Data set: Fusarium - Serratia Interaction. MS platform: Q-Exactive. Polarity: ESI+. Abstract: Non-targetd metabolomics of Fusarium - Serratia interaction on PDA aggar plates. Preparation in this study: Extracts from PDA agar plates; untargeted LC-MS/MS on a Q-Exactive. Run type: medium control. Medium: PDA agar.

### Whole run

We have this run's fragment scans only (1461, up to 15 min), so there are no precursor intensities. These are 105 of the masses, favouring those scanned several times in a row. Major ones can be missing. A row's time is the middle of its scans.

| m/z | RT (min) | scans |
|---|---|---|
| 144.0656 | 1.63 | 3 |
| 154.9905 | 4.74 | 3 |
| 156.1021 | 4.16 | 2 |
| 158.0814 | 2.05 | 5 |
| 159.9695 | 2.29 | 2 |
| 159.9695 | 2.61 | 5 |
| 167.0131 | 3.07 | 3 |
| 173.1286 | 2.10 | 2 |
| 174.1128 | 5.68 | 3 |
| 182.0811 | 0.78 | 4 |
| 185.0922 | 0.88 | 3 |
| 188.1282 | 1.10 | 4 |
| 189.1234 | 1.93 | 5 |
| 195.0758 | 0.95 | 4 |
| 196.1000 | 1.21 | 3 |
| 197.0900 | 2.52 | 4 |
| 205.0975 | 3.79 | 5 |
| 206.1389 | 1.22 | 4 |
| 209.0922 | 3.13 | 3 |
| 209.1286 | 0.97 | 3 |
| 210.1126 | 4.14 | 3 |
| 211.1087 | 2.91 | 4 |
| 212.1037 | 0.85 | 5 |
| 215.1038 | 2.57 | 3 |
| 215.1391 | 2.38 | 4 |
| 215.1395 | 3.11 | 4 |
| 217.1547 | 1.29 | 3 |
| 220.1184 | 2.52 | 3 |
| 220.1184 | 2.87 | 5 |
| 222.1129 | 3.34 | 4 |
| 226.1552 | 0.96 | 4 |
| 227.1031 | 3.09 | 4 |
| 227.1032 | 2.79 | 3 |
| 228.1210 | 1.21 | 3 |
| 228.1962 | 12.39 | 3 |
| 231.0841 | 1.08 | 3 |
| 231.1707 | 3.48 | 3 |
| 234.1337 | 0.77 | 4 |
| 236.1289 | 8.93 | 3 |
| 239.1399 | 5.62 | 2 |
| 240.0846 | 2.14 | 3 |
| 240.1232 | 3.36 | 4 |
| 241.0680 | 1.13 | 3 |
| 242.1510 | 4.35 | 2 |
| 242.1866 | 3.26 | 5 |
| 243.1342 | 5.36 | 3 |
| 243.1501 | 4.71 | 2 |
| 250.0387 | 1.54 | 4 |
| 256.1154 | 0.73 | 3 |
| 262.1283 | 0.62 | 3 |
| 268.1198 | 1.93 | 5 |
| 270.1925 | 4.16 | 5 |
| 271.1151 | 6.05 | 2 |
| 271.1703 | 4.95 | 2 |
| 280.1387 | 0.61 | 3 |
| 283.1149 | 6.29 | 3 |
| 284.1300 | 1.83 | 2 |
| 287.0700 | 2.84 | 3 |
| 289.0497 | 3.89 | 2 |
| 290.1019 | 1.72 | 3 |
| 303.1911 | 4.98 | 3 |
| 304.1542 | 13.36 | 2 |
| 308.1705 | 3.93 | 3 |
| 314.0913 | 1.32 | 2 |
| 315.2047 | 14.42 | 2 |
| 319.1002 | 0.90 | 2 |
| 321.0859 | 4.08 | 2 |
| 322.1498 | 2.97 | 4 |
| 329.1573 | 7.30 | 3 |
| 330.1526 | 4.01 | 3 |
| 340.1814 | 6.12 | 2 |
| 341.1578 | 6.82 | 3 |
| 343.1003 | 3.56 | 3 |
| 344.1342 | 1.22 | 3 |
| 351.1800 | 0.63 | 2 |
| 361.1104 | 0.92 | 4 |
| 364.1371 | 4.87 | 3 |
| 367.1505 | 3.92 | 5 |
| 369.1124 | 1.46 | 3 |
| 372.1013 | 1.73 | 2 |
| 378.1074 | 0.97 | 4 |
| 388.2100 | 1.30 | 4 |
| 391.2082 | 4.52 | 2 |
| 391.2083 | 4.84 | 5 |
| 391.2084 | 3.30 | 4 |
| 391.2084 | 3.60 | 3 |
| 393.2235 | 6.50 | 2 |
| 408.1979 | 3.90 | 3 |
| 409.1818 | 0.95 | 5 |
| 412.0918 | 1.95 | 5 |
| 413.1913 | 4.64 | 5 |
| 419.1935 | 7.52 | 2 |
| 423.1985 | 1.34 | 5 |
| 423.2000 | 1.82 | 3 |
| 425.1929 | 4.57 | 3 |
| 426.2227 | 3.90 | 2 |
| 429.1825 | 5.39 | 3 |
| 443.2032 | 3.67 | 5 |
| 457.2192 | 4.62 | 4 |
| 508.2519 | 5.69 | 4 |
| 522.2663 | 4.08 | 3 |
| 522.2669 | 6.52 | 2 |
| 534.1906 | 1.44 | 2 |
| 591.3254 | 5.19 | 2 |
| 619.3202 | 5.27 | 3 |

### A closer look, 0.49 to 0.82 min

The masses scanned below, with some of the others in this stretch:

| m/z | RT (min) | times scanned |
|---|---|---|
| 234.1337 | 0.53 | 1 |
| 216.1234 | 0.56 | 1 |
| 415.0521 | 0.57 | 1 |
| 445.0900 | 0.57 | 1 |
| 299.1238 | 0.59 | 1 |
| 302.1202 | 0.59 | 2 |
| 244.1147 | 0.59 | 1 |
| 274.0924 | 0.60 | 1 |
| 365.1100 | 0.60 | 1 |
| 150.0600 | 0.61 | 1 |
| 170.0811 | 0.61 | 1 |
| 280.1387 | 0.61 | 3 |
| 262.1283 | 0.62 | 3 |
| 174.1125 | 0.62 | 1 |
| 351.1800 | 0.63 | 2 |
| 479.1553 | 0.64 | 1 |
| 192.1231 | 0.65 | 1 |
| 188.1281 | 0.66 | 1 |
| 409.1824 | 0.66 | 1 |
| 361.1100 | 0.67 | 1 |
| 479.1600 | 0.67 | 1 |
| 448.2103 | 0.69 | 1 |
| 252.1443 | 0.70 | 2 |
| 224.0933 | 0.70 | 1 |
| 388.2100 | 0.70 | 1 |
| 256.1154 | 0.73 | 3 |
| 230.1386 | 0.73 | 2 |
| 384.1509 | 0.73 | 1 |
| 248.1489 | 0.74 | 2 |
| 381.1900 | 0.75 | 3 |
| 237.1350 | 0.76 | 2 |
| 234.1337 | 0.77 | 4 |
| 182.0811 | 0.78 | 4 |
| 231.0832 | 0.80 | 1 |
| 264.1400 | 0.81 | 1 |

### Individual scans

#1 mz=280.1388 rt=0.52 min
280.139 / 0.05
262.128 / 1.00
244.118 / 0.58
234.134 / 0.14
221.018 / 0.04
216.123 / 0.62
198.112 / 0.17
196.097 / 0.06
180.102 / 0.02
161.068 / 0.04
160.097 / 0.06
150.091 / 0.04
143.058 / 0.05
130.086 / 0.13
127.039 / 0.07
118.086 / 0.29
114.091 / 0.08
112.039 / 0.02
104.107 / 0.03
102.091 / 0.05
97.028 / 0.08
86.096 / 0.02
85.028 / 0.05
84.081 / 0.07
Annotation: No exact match. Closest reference: a known compound, CC(C)CC(NC(C=O)C(O)C(O)C(O)CO)C(=O)O ([M+H]+ 294.1547), shifted by -14.0157 (-CH2). Formula C11H21NO7, [M+H]+. Probably one CH2 fewer (demethylated form or lower homolog); the site is not known. The formula is firmer than the structure.
Peak assignments: 85.028: C4H5O2+ (C7H17NO5 lost); 86.096: C5H12N+ (C6H10O7 lost); 97.028: C5H5O2+; 114.091: C6H12NO+ (C5H10O6 lost); 118.086: C5H12NO2+ (C6H10O5 lost); 127.039: C6H7O3+; 150.091: C9H12NO+; 160.097: C7H14NO3+ (C4H8O4 lost); 180.102: C10H14NO2+; 196.097: C10H14NO3+; 198.112: C10H16NO3+; 216.123: C10H18NO4+ (CH2O2 + H2O lost); 234.134: C10H20NO5+ (CH2O2 lost); 244.118: C11H18NO5+ (2 H2O lost); 262.128: C11H20NO6+ (H2O lost); 280.139: C11H22NO7+ (precursor)

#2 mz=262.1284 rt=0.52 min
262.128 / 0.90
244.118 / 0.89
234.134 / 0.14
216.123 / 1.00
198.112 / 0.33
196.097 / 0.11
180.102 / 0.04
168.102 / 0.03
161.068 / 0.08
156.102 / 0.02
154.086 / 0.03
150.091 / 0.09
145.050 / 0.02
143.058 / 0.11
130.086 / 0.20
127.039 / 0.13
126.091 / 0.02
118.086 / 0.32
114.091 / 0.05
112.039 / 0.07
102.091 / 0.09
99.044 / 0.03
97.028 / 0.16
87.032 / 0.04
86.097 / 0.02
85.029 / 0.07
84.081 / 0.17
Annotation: Elutes with scan 1, and together they fit one molecule, C11H21NO7, as [M+H]+ there and [M+H-H2O]+ here. So this ion is probably C11H20NO6+.
Peak assignments: 84.081: C5H10N+ (C6H10O6 lost); 85.029: C4H5O2+ (C7H15NO4 lost); 97.028: C5H5O2+ (C6H15NO4 lost); 102.091: C5H12NO+ (C6H8O5 lost); 112.039: C5H6NO2+ (C6H14O4 lost); 114.091: C6H12NO+ (C5H8O5 lost); 118.086: C5H12NO2+ (C6H8O4 lost); 127.039: C6H7O3+ (C5H13NO3 lost); 130.086: C6H12NO2+ (C5H8O4 lost); 150.091: C9H12NO+; 196.097: C10H14NO3+; 198.112: C10H16NO3+ (CH2O2 + H2O lost); 216.123: C10H18NO4+ (CH2O2 lost); 234.134: C10H20NO5+ (CO lost); 244.118: C11H18NO5+ (H2O lost); 262.128: C11H20NO6+ (precursor)

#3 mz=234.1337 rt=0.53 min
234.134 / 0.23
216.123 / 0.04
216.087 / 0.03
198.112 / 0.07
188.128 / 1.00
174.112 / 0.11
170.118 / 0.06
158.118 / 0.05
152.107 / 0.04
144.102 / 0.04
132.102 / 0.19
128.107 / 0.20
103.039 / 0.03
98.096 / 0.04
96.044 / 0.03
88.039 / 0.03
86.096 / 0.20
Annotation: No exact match. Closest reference: a known compound, CC(C)CC(NCC(O)C(O)CO)C(=O)O ([M+H]+ 236.1492), shifted by -2.0157 (-H2). Ion C10H20NO5+, neutral C10H19NO5. The formula is firmer than the structure.
Peak assignments: 86.096: C5H12N+ (C5H8O5 lost); 88.039: C3H6NO2+ (C7H14O3 lost); 98.096: C6H12N+ (C4H8O5 lost); 132.102: C6H14NO2+ (C4H6O3 lost); 144.102: C7H14NO2+ (C3H6O3 lost); 152.107: C9H14NO+; 170.118: C9H16NO2+ (CH2O2 + H2O lost); 188.128: C9H18NO3+ (CH2O2 lost); 198.112: C10H16NO3+ (2 H2O lost); 216.123: C10H18NO4+ (H2O lost); 234.134: C10H20NO5+ (precursor)

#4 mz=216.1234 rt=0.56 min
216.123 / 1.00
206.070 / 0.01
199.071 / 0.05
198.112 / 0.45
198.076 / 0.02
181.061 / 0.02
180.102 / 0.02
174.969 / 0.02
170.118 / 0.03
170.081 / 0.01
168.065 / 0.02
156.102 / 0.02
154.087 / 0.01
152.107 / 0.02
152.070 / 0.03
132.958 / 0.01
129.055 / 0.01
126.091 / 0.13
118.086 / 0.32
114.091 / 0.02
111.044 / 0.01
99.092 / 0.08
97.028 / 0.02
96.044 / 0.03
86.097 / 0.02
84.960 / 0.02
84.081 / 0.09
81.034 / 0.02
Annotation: Ion formula C10H18NO4+; adduct and structure open. Possibly formed in the source. (p = 1.00).
Peak assignments: 84.081: C5H10N+ (C5H8O4 lost); 86.097: C5H12N+ (C5H6O4 lost); 96.044: C5H6NO+ (C5H12O3 lost); 97.028: C5H5O2+ (C5H13NO2 lost); 114.091: C6H12NO+ (C4H6O3 lost); 118.086: C5H12NO2+ (C5H6O2 lost); 126.091: C7H12NO+ (C3H6O3 lost); 152.070: C8H10NO2+; 152.107: C9H14NO+ (CH2O2 + H2O lost); 156.102: C8H14NO2+ (C2H4O2 lost); 170.118: C9H16NO2+ (CH2O2 lost); 180.102: C10H14NO2+ (2 H2O lost); 198.112: C10H16NO3+ (H2O lost); 216.123: C10H18NO4+ (precursor)

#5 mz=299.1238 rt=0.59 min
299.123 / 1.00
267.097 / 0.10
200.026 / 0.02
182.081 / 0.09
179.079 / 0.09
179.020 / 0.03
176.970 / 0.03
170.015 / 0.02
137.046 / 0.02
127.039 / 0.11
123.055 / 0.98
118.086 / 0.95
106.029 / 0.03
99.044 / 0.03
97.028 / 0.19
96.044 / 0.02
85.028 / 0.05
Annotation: Best ion formula, uncertain: C13H19N2O6+. (p = 0.61).
Peak assignments: 85.028: C4H5O2+; 97.028: C5H5O2+; 118.086: C5H12NO2+ (C8H7NO4 lost); 123.055: C6H7N2O+ (C7H12O5 lost); 127.039: C6H7O3+ (C7H12N2O3 lost); 182.081: C9H12NO3+ (C4H7NO3 lost); 267.097: C12H15N2O5+ (CH4O lost); 299.123: C13H19N2O6+ (precursor)

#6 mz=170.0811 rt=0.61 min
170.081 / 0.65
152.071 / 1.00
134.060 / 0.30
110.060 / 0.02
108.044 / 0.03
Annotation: Ion formula C8H12NO3+; adduct and structure open. (p = 1.00). Likely class: Pyridines and derivatives.
Peak assignments: 134.060: C8H8NO+ (2 H2O lost); 152.071: C8H10NO2+ (H2O lost); 170.081: C8H12NO3+ (precursor)

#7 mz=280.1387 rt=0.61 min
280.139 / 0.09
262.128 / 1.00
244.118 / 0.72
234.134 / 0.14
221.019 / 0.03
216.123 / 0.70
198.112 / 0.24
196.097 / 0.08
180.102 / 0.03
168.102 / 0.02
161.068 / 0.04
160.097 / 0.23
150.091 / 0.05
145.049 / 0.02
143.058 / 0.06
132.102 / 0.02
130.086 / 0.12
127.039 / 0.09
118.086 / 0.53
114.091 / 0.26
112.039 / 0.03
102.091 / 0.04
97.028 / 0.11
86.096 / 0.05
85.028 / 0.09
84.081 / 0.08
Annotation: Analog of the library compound (CC(C)CC(NC(C=O)C(O)C(O)C(O)CO)C(=O)O); mass difference -14.0157, -CH2. Ion C11H22NO7+, neutral C11H21NO7. Probably one CH2 fewer (demethylated form or lower homolog); the site is not known. The formula is firmer than the structure.
Peak assignments: 85.028: C4H5O2+ (C7H17NO5 lost); 86.096: C5H12N+ (C6H10O7 lost); 97.028: C5H5O2+; 114.091: C6H12NO+ (C5H10O6 lost); 118.086: C5H12NO2+ (C6H10O5 lost); 127.039: C6H7O3+; 132.102: C6H14NO2+ (C5H8O5 lost); 150.091: C9H12NO+; 160.097: C7H14NO3+ (C4H8O4 lost); 168.102: C9H14NO2+; 180.102: C10H14NO2+; 196.097: C10H14NO3+; 198.112: C10H16NO3+; 216.123: C10H18NO4+ (CH2O2 + H2O lost); 234.134: C10H20NO5+ (CH2O2 lost); 244.118: C11H18NO5+ (2 H2O lost); 262.128: C11H20NO6+ (H2O lost); 280.139: C11H22NO7+ (precursor)

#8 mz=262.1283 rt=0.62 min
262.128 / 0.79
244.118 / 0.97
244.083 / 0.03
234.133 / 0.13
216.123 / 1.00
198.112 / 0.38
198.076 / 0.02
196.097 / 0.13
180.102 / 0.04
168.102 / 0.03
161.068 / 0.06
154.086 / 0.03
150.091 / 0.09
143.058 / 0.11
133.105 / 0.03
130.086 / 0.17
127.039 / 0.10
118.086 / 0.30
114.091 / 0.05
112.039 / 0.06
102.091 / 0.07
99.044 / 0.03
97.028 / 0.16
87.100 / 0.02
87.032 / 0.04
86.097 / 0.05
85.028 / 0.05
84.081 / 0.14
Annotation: Comes out with scan 1, and together they fit one molecule, C11H21NO7, as [M+H]+ there and [M+H-H2O]+ here. So this ion is probably C11H20NO6+.
Peak assignments: 84.081: C5H10N+ (C6H10O6 lost); 85.028: C4H5O2+ (C7H15NO4 lost); 86.097: C5H12N+ (C6H8O6 lost); 97.028: C5H5O2+ (C6H15NO4 lost); 102.091: C5H12NO+ (C6H8O5 lost); 112.039: C5H6NO2+ (C6H14O4 lost); 114.091: C6H12NO+ (C5H8O5 lost); 118.086: C5H12NO2+ (C6H8O4 lost); 127.039: C6H7O3+ (C5H13NO3 lost); 130.086: C6H12NO2+ (C5H8O4 lost); 150.091: C9H12NO+; 180.102: C10H14NO2+; 196.097: C10H14NO3+; 198.112: C10H16NO3+ (CH2O2 + H2O lost); 216.123: C10H18NO4+ (CH2O2 lost); 234.133: C10H20NO5+ (CO lost); 244.118: C11H18NO5+ (H2O lost); 262.128: C11H20NO6+ (precursor)

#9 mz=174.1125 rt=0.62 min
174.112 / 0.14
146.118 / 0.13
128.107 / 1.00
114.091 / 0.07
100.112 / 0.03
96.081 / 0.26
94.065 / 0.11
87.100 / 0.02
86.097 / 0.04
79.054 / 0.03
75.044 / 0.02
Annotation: Ion formula C8H16NO3+; adduct and structure open. (p = 1.00). Likely class: Carboxylic acids and derivatives.
Peak assignments: 94.065: C6H8N+; 96.081: C6H10N+ (C2H6O3 lost); 114.091: C6H12NO+ (C2H4O2 lost); 128.107: C7H14NO+ (CH2O2 lost); 146.118: C7H16NO2+ (CO lost); 174.112: C8H16NO3+ (precursor)

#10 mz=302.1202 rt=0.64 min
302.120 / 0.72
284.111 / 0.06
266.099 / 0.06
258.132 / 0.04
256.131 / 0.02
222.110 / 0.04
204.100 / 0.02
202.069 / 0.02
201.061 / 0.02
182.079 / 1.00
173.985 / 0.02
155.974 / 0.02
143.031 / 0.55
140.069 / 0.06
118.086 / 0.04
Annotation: Elutes with scan 1, and the two masses fit one molecule, C11H21NO7, as [M+H]+ there and [M+Na]+ here. The ion is then C11H21NNaO7+.
Peak assignments: 140.069: C5H11NNaO2+ (C6H10O5 lost); 143.031: C4H8NaO4+ (C7H13NO3 lost); 182.079: C7H13NNaO3+ (C4H8O4 lost); 222.110: C10H17NNaO3+ (CH4O4 lost); 258.132: C10H21NNaO5+ (CO2 lost); 284.111: C11H19NNaO6+ (H2O lost); 302.120: C11H21NNaO7+ (precursor)
Structure candidates for C11H21NO7 [M+Na]+, most likely first: 0.13 CC(C)C(NC(C=O)C(O)C(O)C(O)CO)C(=O)O; 0.05 N-(1-deoxy-fructopyranos-1-yl)-valine betaine, CC(C)C(NCC1(O)OCC(O)C(O)C1O)C(=O)O; 0.82 something else

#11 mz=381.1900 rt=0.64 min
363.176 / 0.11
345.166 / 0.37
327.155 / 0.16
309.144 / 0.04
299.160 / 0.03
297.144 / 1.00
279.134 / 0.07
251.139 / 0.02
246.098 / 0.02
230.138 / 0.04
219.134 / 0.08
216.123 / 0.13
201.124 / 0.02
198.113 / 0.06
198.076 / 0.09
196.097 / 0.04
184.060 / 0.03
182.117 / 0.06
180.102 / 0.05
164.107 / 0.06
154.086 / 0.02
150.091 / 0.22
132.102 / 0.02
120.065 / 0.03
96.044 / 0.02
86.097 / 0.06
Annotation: Likely formula C15H28N2O9 ([M+H]+, ion C15H29N2O9+). (p = 0.96). Likely class: Carboxylic acids and derivatives.
Peak assignments: 86.097: C5H12N+; 150.091: C9H12NO+; 164.107: C10H14NO+; 180.102: C10H14NO2+; 182.117: C10H16NO2+ (C5H13NO7 lost); 198.076: C9H12NO4+; 198.113: C10H16NO3+ (C5H13NO6 lost); 216.123: C10H18NO4+ (C5H11NO5 lost); 219.134: C9H19N2O4+ (C6H10O5 lost); 230.138: C11H20NO4+ (C4H9NO5 lost); 279.134: C14H19N2O4+; 297.144: C14H21N2O5+; 309.144: C15H21N2O5+; 327.155: C15H23N2O6+ (3 H2O lost); 345.166: C15H25N2O7+ (2 H2O lost); 363.176: C15H27N2O8+ (H2O lost)

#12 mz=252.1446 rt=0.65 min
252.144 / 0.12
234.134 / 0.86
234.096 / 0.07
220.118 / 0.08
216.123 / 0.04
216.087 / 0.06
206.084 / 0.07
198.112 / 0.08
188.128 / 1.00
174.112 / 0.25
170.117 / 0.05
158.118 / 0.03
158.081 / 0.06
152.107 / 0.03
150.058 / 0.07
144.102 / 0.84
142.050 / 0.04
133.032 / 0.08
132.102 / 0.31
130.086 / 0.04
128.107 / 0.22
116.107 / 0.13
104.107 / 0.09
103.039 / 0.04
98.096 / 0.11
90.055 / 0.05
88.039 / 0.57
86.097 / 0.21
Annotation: Likely formula C10H21NO6 ([M+H]+, ion C10H22NO6+). (p = 0.99). Likely class: Carboxylic acids and derivatives.
Peak assignments: 86.097: C5H12N+ (C5H10O6 lost); 88.039: C3H6NO2+ (C7H16O4 lost); 90.055: C3H8NO2+ (C7H14O4 lost); 98.096: C6H12N+ (C4H10O6 lost); 103.039: C4H7O3+ (C6H15NO3 lost); 104.107: C5H14NO+ (C5H8O5 lost); 116.107: C6H14NO+ (C4H8O5 lost); 128.107: C7H14NO+ (C3H8O5 lost); 130.086: C6H12NO2+ (C4H10O4 lost); 132.102: C6H14NO2+ (C4H8O4 lost); 144.102: C7H14NO2+ (C3H8O4 lost); 158.081: C7H12NO3+; 170.117: C9H16NO2+; 174.112: C8H16NO3+ (C2H6O3 lost); 188.128: C9H18NO3+ (CH2O2 + H2O lost); 198.112: C10H16NO3+ (3 H2O lost); 216.123: C10H18NO4+ (2 H2O lost); 220.118: C9H18NO5+ (CH4O lost); 234.134: C10H20NO5+ (H2O lost); 252.144: C10H22NO6+ (precursor)

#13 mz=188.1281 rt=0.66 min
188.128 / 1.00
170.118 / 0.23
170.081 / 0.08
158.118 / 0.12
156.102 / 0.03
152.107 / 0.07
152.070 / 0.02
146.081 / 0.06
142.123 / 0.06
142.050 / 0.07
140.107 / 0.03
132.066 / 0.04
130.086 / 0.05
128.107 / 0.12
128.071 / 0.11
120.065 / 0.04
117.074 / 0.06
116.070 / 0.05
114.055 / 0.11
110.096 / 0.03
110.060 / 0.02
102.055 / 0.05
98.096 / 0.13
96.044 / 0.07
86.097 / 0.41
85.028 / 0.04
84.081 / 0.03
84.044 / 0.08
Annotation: Ion formula C9H18NO3+; adduct and structure open. Possibly formed in the source. (p = 0.98).
Peak assignments: 84.044: C4H6NO+ (C5H12O2 lost); 84.081: C5H10N+ (C4H8O3 lost); 85.028: C4H5O2+ (C5H13NO lost); 86.097: C5H12N+ (C4H6O3 lost); 96.044: C5H6NO+; 98.096: C6H12N+ (C3H6O3 lost); 102.055: C4H8NO2+ (C5H10O lost); 110.060: C6H8NO+; 110.096: C7H12N+ (C2H6O3 lost); 114.055: C5H8NO2+ (C4H10O lost); 116.070: C5H10NO2+ (C4H8O lost); 120.065: C4H10NO3+ (C5H8 lost); 128.071: C6H10NO2+ (C3H8O lost); 128.107: C7H14NO+ (C2H4O2 lost); 130.086: C6H12NO2+ (C3H6O lost); 132.066: C5H10NO3+ (C4H8 lost); 140.107: C8H14NO+ (CH4O2 lost); 142.123: C8H16NO+ (CH2O2 lost); 146.081: C6H12NO3+ (C3H6 lost); 152.107: C9H14NO+ (2 H2O lost); 156.102: C8H14NO2+ (CH4O lost); 158.118: C8H16NO2+ (CH2O lost); 170.118: C9H16NO2+ (H2O lost); 188.128: C9H18NO3+ (precursor)

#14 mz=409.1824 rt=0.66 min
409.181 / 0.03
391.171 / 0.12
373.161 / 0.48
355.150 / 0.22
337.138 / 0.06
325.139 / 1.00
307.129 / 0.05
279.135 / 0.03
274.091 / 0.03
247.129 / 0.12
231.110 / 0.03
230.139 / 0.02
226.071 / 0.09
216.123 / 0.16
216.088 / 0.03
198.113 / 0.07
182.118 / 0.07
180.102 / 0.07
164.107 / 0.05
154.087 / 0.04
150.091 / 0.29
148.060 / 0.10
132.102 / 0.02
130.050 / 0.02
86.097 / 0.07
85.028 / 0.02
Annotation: Likely formula C16H28N2O10 ([M+H]+, ion C16H29N2O10+). (p = 0.97). Likely class: Carboxylic acids and derivatives.
Peak assignments: 86.097: C5H12N+; 148.060: C5H10NO4+; 150.091: C9H12NO+; 164.107: C10H14NO+; 180.102: C10H14NO2+; 182.118: C10H16NO2+; 198.113: C10H16NO3+; 216.123: C10H18NO4+ (C6H11NO6 lost); 247.129: C10H19N2O5+ (C6H10O5 lost); 307.129: C15H19N2O5+; 325.139: C15H21N2O6+; 337.138: C16H21N2O6+; 355.150: C16H23N2O7+ (3 H2O lost); 373.161: C16H25N2O8+ (2 H2O lost); 391.171: C16H27N2O9+ (H2O lost); 409.181: C16H29N2O10+ (precursor)
Structure candidates for C16H28N2O10 [M+H]+, most likely first: 0.11 N-(1-deoxyfructos-1-yl)-valyl-glutamate, CC(C)C(NCC1(O)OCC(O)C(O)C1O)C(=O)NC(CCC(=O)O)C(=O)O; 0.03 N-(1-deoxyfructos-1-yl)-isoleucyl-aspartate, CCC(C)C(NCC1(O)OCC(O)C(O)C1O)C(=O)NC(CC(=O)O)C(=O)O; 0.03 CC(C)C(NCC(=O)C(O)C(O)C(O)CO)C(=O)NC(CCC(=O)O)C(=O)O (in silico); 0.83 something else

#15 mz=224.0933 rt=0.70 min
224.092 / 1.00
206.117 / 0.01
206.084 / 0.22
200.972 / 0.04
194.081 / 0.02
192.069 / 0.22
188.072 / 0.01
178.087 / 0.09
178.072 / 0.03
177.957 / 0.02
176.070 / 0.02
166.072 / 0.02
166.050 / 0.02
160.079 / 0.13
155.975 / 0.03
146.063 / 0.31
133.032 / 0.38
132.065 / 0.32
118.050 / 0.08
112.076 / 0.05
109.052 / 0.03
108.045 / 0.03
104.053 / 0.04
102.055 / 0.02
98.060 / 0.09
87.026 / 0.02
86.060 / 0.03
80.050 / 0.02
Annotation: Likely formula C11H13NO4 ([M+H]+, ion C11H14NO4+).

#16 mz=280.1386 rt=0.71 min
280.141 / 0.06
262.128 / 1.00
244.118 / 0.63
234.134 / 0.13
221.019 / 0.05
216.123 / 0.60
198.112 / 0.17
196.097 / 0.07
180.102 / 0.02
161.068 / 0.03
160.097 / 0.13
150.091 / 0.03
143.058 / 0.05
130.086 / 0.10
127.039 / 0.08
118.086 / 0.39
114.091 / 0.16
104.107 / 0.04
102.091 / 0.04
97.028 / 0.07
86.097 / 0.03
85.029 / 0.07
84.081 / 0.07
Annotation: Level 3: related to the [M+H]+ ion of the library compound, CC(C)CC(NC(C=O)C(O)C(O)C(O)CO)C(=O)O, with -CH2 (-14.0157 Da). Formula C11H21NO7, [M+H]+. Most simply one CH2 fewer (demethylated form or lower homolog), position undetermined. The formula is firmer than the structure.
Peak assignments: 85.029: C4H5O2+ (C7H17NO5 lost); 86.097: C5H12N+ (C6H10O7 lost); 97.028: C5H5O2+; 114.091: C6H12NO+ (C5H10O6 lost); 118.086: C5H12NO2+ (C6H10O5 lost); 127.039: C6H7O3+; 150.091: C9H12NO+; 160.097: C7H14NO3+ (C4H8O4 lost); 180.102: C10H14NO2+; 196.097: C10H14NO3+; 198.112: C10H16NO3+; 216.123: C10H18NO4+ (CH2O2 + H2O lost); 234.134: C10H20NO5+ (CH2O2 lost); 244.118: C11H18NO5+ (2 H2O lost); 262.128: C11H20NO6+ (H2O lost); 280.141: C11H22NO7+ (precursor)

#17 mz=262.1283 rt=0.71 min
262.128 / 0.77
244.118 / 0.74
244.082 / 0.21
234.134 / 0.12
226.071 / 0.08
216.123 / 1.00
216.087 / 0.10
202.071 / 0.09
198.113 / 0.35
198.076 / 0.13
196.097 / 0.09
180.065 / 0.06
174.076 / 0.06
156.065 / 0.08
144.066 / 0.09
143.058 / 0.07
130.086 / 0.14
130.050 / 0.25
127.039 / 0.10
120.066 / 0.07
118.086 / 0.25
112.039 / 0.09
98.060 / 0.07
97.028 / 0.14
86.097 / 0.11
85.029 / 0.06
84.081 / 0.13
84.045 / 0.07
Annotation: Comes out with scan 1, and the two masses fit one molecule, C11H21NO7, as [M+H]+ there and [M+H-H2O]+ here. That would make the ion C11H20NO6+.
Peak assignments: 84.045: C4H6NO+ (C7H14O5 lost); 84.081: C5H10N+ (C6H10O6 lost); 85.029: C4H5O2+ (C7H15NO4 lost); 86.097: C5H12N+ (C6H8O6 lost); 97.028: C5H5O2+ (C6H15NO4 lost); 98.060: C5H8NO+ (C6H12O5 lost); 112.039: C5H6NO2+ (C6H14O4 lost); 118.086: C5H12NO2+ (C6H8O4 lost); 120.066: C4H10NO3+ (C7H10O3 lost); 127.039: C6H7O3+ (C5H13NO3 lost); 130.050: C5H8NO3+ (C6H12O3 lost); 130.086: C6H12NO2+ (C5H8O4 lost); 144.066: C6H10NO3+ (C5H10O3 lost); 156.065: C7H10NO3+ (C4H10O3 lost); 174.076: C7H12NO4+ (C4H8O2 lost); 180.065: C9H10NO3+; 196.097: C10H14NO3+; 198.076: C9H12NO4+; 198.113: C10H16NO3+ (CH2O2 + H2O lost); 202.071: C8H12NO5+ (C3H8O lost); 216.087: C9H14NO5+ (C2H6O lost); 216.123: C10H18NO4+ (CH2O2 lost); 234.134: C10H20NO5+ (CO lost); 244.118: C11H18NO5+ (H2O lost); 262.128: C11H20NO6+ (precursor)

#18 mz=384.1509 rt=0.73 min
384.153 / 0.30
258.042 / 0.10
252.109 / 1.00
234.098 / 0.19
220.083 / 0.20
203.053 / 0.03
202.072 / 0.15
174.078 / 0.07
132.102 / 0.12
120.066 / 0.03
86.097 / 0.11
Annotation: Likely formula C15H21N5O7 ([M+H]+, ion C15H22N5O7+). (p = 0.84). Likely class: Purine nucleosides.
Peak assignments: 86.097: C5H12N+; 132.102: C6H14NO2+; 174.078: C8H8N5+; 252.109: C10H14N5O3+ (C5H8O4 lost); 384.153: C15H22N5O7+ (precursor)
Structure candidates for C15H21N5O7 [M+H]+, most likely first: 0.15 COC(=O)CC(O)CNc1ncnc2c1ncn2C1OC(CO)C(O)C1O (in silico); 0.85 something else

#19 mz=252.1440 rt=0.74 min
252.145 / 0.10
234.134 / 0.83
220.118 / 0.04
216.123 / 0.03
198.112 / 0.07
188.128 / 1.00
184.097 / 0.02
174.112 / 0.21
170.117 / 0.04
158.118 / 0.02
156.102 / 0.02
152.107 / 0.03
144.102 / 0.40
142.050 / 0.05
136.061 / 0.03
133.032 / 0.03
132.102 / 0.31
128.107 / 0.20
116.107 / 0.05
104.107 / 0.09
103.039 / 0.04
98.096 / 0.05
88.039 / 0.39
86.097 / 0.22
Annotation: Likely formula C10H21NO6 ([M+H]+, ion C10H22NO6+). (p = 0.99). Likely class: Carboxylic acids and derivatives.
Peak assignments: 86.097: C5H12N+ (C5H10O6 lost); 88.039: C3H6NO2+ (C7H16O4 lost); 98.096: C6H12N+ (C4H10O6 lost); 104.107: C5H14NO+ (C5H8O5 lost); 116.107: C6H14NO+ (C4H8O5 lost); 128.107: C7H14NO+ (C3H8O5 lost); 132.102: C6H14NO2+ (C4H8O4 lost); 144.102: C7H14NO2+ (C3H8O4 lost); 170.117: C9H16NO2+; 174.112: C8H16NO3+ (C2H6O3 lost); 188.128: C9H18NO3+ (CH2O2 + H2O lost); 198.112: C10H16NO3+ (3 H2O lost); 220.118: C9H18NO5+ (CH4O lost); 234.134: C10H20NO5+ (H2O lost); 252.145: C10H22NO6+ (precursor)

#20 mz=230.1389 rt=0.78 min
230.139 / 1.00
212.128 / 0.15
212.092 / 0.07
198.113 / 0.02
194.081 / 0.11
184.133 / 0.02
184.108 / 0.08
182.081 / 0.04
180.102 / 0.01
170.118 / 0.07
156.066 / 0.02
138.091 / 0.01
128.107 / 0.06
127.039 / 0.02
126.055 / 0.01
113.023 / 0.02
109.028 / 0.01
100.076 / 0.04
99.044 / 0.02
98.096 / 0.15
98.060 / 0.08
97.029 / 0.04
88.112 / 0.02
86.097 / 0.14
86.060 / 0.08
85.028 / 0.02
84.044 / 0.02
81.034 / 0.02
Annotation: Ion formula C11H20NO4+; adduct and structure open. This ion alone may not settle the call. (p = 0.97).
Peak assignments: 81.034: C5H5O+ (C6H15NO3 lost); 84.044: C4H6NO+ (C7H14O3 lost); 85.028: C4H5O2+ (C7H15NO2 lost); 86.060: C4H8NO+ (C7H12O3 lost); 86.097: C5H12N+ (C6H8O4 lost); 88.112: C5H14N+ (C6H6O4 lost); 97.029: C5H5O2+ (C6H15NO2 lost); 98.060: C5H8NO+ (C6H12O3 lost); 98.096: C6H12N+ (C5H8O4 lost); 99.044: C5H7O2+ (C6H13NO2 lost); 100.076: C5H10NO+ (C6H10O3 lost); 109.028: C6H5O2+; 113.023: C5H5O3+ (C6H15NO lost); 126.055: C6H8NO2+ (C5H12O2 lost); 127.039: C6H7O3+ (C5H13NO lost); 128.107: C7H14NO+ (C4H6O3 lost); 138.091: C8H12NO+ (C3H8O3 lost); 156.066: C7H10NO3+ (C4H10O lost); 170.118: C9H16NO2+ (C2H4O2 lost); 180.102: C10H14NO2+; 182.081: C9H12NO3+; 184.133: C10H18NO2+ (CH2O2 lost); 198.113: C10H16NO3+ (CH4O lost); 212.128: C11H18NO3+ (H2O lost); 230.139: C11H20NO4+ (precursor)

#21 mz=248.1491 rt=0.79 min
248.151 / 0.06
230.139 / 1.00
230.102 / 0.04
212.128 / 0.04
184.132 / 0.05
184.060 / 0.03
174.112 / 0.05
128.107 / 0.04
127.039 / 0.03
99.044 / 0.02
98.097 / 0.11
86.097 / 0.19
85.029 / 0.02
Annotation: Likely formula C11H21NO5 ([M+H]+, ion C11H22NO5+). (p = 0.95).
Peak assignments: 86.097: C5H12N+ (C6H10O5 lost); 98.097: C6H12N+ (C5H10O5 lost); 128.107: C7H14NO+ (C4H8O4 lost); 174.112: C8H16NO3+ (C3H6O2 lost); 184.132: C10H18NO2+ (CH2O2 + H2O lost); 230.139: C11H20NO4+ (H2O lost); 248.151: C11H22NO5+ (precursor)
Structure candidates for C11H21NO5 [M+H]+, most likely first: 0.12 OCC1OC(O)(CN2CCCCC2)C(O)C1O; 0.05 2-(hydroxymethyl)-6-piperidin-1-yloxane-3,4,5-triol, OCC1OC(N2CCCCC2)C(O)C(O)C1O; 0.83 something else

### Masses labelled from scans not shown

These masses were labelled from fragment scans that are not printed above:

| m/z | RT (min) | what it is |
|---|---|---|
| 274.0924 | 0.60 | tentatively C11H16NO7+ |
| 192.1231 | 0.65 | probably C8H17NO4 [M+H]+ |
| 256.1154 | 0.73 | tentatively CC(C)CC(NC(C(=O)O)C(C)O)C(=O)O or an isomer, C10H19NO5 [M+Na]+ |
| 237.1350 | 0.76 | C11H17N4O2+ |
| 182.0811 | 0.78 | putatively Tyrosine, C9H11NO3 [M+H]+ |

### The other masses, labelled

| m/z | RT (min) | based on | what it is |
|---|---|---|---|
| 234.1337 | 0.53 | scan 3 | probably C10H19NO5 [M+H]+ |
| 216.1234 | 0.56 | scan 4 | C10H18NO4+ |
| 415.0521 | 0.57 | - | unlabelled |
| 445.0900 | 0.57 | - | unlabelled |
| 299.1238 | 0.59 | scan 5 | tentatively C13H19N2O6+ |
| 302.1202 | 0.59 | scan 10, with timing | probably [M+Na]+ of the molecule that gives 280.1387 (C11H21NO7) |
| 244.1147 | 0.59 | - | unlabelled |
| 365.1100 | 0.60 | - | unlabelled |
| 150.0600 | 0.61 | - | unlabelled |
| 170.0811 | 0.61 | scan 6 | C8H12NO3+ |
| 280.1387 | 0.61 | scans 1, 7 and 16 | probably C11H21NO7 [M+H]+ |
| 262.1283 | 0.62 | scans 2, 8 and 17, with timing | probably [M+H-H2O]+ of the molecule that gives 280.1387 (C11H21NO7) |
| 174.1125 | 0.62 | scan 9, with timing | probably [M+H-H2O]+ of the molecule that gives 192.1231 (C8H17NO4) |
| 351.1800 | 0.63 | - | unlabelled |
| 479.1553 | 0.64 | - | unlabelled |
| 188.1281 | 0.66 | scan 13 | C9H18NO3+ |
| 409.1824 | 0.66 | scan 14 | probably C16H28N2O10 [M+H]+ |
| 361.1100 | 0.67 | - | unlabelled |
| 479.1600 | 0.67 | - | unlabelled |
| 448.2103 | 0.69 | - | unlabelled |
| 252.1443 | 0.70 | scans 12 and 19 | probably C10H21NO6 [M+H]+ |
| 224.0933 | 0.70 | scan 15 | probably C11H13NO4 [M+H]+ |
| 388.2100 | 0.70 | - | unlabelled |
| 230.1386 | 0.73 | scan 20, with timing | probably [M+H-H2O]+ of the molecule that gives 248.1489 (C11H21NO5) |
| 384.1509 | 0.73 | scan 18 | probably C15H21N5O7 [M+H]+ |
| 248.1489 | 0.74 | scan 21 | probably C11H21NO5 [M+H]+ |
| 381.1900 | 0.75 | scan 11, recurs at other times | probably C15H28N2O9 [M+H]+ (perhaps background, or a peak's tail) |
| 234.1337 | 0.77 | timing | probably [M+H]+ of the molecule that gives 256.1154 (tentatively CC(C)CC(NC(C(=O)O)C(C)O)C(=O)O or an isomer) |
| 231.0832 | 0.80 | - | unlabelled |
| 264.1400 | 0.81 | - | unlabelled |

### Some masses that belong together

- At 0.61 min, 3 masses probably come from one molecule, C11H21NO7: 280.1387 [M+H]+, 302.1202 [M+Na]+ and 262.1283 [M+H-H2O]+.
- At 0.65 min, 2 masses probably come from one molecule, C8H17NO4: 192.1231 [M+H]+ and 174.1125 [M+H-H2O]+.
- At 0.73 min, 2 masses probably come from one molecule, tentatively CC(C)CC(NC(C(=O)O)C(C)O)C(=O)O or an isomer (C10H19NO5): 256.1154 [M+Na]+ and 234.1337 [M+H]+.
- At 0.74 min, 2 masses probably come from one molecule, C11H21NO5: 248.1489 [M+H]+ and 230.1386 [M+H-H2O]+.